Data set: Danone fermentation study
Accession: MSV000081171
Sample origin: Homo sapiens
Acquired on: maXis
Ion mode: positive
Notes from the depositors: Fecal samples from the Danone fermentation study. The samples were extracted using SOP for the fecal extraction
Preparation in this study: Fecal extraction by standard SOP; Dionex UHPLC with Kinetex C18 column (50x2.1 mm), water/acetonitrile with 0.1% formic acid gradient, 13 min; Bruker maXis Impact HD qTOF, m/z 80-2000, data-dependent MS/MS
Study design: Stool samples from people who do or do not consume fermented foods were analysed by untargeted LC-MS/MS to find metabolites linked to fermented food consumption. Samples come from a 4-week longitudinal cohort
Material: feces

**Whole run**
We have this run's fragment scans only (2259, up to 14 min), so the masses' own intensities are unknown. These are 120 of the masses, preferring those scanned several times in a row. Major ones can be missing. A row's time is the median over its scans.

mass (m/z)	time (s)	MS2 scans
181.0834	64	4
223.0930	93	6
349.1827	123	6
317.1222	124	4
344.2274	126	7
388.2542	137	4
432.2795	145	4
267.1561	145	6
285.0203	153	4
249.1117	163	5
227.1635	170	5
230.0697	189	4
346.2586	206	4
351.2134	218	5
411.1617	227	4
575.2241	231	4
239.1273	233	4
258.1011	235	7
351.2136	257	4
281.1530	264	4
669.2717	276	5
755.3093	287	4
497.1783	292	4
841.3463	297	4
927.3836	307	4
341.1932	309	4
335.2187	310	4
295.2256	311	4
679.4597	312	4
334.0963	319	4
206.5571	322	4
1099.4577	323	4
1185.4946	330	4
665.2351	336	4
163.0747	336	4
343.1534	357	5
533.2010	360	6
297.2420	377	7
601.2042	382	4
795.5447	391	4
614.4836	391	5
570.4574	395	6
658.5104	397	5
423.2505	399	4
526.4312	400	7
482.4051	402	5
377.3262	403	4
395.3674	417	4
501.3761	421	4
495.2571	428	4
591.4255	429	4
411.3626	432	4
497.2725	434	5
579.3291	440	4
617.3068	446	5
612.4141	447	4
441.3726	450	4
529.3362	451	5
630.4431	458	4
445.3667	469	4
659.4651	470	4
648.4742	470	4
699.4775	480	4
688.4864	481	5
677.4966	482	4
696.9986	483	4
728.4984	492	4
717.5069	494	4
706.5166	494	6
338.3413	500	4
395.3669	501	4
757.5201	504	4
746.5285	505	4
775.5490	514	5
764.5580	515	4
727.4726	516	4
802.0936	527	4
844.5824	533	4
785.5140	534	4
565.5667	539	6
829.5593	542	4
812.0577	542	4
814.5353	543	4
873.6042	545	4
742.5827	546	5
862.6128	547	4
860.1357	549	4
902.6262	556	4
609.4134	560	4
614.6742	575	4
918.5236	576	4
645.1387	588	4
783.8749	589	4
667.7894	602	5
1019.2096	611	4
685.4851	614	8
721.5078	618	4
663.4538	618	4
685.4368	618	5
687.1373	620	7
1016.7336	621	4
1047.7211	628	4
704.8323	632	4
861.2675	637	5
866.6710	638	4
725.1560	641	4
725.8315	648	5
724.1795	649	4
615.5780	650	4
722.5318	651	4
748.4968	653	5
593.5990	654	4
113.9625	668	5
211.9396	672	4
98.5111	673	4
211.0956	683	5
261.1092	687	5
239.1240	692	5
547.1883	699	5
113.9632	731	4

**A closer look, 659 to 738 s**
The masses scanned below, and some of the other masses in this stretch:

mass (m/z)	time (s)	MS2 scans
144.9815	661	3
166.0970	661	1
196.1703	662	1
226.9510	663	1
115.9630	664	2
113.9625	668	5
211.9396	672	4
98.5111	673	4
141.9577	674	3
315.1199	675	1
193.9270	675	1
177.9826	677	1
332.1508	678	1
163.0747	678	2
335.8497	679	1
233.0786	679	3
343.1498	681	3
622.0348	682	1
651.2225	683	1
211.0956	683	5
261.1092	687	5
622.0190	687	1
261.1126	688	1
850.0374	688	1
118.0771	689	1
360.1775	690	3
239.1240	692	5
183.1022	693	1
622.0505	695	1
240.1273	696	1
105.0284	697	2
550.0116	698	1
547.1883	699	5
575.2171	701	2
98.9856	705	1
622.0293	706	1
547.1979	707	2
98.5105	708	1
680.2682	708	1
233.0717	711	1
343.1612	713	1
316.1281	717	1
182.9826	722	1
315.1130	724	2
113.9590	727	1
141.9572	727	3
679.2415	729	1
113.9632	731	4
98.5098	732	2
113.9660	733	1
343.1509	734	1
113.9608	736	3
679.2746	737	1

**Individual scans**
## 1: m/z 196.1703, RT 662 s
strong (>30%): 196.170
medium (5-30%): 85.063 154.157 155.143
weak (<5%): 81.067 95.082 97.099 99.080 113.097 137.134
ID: Ion formula C12H22NO+; adduct and structure open. This scan alone may not settle the call.

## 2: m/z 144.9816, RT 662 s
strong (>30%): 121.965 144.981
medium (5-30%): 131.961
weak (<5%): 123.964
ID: Likely inorganic or metal-containing ion.

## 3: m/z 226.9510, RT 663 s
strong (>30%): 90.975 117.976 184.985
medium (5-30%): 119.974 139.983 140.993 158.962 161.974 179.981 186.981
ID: Likely salt cluster ion.

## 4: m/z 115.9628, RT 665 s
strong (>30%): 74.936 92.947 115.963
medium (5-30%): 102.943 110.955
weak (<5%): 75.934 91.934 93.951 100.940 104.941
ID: Likely inorganic or metal-containing ion.

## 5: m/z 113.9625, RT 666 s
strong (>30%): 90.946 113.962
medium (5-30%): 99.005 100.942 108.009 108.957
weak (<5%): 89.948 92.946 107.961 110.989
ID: Likely inorganic or metal-containing ion.

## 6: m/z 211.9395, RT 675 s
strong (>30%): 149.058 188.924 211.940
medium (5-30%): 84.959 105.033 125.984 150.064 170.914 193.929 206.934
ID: Likely inorganic or metal-containing ion. This scan alone may not settle the call.

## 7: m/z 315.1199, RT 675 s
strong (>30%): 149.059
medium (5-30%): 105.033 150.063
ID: Unknown.

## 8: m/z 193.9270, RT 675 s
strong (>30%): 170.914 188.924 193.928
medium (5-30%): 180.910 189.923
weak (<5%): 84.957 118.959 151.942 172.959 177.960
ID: Likely inorganic or metal-containing ion.

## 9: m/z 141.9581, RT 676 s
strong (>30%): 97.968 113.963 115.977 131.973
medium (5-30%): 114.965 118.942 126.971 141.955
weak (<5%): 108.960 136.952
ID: Likely inorganic or metal-containing ion.

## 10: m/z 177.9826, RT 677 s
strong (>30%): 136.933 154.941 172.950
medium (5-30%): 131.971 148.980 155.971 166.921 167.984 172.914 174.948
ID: Likely inorganic or metal-containing ion.

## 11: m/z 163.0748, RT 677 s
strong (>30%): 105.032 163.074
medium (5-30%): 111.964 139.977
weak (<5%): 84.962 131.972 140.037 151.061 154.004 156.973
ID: Ion formula C10H11O2+; adduct and structure open. This scan alone may not settle the call.

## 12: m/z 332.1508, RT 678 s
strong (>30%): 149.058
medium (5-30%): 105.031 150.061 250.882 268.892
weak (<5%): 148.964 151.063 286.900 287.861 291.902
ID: Ion formula C18H22NO5+; adduct and structure open. This scan alone may not settle the call. Much of the strong signal is not assigned to this ion.

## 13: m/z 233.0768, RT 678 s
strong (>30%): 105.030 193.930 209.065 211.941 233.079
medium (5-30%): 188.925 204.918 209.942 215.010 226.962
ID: Tentative composition C11H14NaO4+. This ion alone may not settle the call. Much of the strong signal is not assigned to this ion.

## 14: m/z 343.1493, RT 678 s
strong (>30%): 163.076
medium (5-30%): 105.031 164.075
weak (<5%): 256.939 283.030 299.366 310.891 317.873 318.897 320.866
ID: Tentative composition C19H23N2O2S+. This scan alone may not settle the call.
Assigned peaks:
- m/z 163.076 C10H11O2+

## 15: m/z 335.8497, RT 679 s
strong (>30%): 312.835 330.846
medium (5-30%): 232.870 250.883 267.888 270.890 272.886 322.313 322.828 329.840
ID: Likely inorganic or metal-containing ion.

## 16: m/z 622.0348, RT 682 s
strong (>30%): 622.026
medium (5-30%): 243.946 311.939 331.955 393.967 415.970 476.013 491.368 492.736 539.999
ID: Likely inorganic or metal-containing ion.

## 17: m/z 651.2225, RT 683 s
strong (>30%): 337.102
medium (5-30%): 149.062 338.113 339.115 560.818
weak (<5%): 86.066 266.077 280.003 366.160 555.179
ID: Tentative composition C36H36NaO10+. This scan alone may not settle the call.

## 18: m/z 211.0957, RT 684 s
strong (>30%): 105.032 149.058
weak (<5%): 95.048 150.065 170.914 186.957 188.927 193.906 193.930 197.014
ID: Ion formula C11H15O4+; adduct and structure open. This scan alone may not settle the call.

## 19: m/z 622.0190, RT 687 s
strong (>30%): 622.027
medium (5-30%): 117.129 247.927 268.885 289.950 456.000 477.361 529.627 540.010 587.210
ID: Likely inorganic or metal-containing ion.

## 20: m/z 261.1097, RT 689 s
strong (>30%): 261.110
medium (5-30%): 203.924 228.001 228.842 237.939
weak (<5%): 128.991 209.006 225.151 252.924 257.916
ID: Tentative composition C13H18NaO4+. This ion alone may not settle the call.

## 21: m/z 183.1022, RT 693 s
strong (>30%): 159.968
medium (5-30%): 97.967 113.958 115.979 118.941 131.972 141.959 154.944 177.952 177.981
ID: Likely inorganic or metal-containing ion.

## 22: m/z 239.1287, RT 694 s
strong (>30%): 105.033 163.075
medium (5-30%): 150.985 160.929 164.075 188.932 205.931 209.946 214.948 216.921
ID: Tentative composition C13H19O4+. Class: Benzene and substituted derivatives.
Assigned peaks:
- m/z 163.075 C10H11O2+ (loss of C3H8O2)
- m/z 105.033 C7H5O+
Ranked candidates for C13H18O4 [M+H]+:
- 1-(2-hydroxypropoxy)propan-2-yl benzoate, CC(O)COCC(C)OC(=O)c1ccccc1 (0.10)
- 1-(1-hydroxypropan-2-yloxy)propan-2-yl benzoate, CC(CO)OCC(C)OC(=O)c1ccccc1 (0.04)
- something else (0.86)

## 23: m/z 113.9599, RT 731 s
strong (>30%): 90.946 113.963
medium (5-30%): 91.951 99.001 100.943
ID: Likely inorganic or metal-containing ion.

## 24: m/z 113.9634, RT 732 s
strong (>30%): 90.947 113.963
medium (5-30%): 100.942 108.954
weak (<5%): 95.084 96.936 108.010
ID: Likely inorganic or metal-containing ion.

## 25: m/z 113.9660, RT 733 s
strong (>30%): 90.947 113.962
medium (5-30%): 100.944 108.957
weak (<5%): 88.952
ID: Likely inorganic or metal-containing ion. This scan alone may not settle the call.

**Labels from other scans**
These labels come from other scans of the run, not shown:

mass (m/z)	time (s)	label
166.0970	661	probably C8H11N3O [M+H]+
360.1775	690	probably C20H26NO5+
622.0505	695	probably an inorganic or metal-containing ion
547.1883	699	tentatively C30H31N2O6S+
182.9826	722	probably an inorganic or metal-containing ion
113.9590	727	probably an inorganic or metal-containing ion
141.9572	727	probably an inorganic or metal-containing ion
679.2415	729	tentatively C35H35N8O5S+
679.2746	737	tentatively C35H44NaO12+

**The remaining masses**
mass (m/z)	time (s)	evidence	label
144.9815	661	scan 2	probably an inorganic or metal-containing ion
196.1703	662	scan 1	probably C12H22NO+
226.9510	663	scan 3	probably a salt cluster ion
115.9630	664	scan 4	probably an inorganic or metal-containing ion
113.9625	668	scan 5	probably an inorganic or metal-containing ion
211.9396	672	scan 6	probably an inorganic or metal-containing ion
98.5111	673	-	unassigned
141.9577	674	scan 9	probably an inorganic or metal-containing ion
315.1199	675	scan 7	unassigned
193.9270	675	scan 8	probably an inorganic or metal-containing ion
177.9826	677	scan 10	probably an inorganic or metal-containing ion
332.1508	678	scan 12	probably C18H22NO5+ (the spectrum may be mixed)
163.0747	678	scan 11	probably C10H11O2+
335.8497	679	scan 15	probably an inorganic or metal-containing ion
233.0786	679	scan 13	tentatively C11H14NaO4+ (the spectrum may be mixed)
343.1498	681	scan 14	tentatively C19H23N2O2S+
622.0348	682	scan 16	probably an inorganic or metal-containing ion
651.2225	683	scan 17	tentatively C36H36NaO10+
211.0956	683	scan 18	probably C11H15O4+
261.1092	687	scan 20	tentatively C13H18NaO4+
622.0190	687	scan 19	probably an inorganic or metal-containing ion
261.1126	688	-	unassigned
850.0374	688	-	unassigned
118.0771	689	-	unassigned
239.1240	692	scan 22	tentatively C13H19O4+
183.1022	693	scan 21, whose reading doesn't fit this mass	unassigned
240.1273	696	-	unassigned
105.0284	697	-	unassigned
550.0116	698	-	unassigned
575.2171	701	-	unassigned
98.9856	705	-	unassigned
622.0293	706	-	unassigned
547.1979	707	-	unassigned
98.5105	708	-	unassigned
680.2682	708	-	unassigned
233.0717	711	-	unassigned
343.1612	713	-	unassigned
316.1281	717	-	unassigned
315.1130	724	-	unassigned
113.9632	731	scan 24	probably an inorganic or metal-containing ion
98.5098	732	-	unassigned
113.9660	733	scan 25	probably an inorganic or metal-containing ion
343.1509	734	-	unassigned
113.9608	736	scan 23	probably an inorganic or metal-containing ion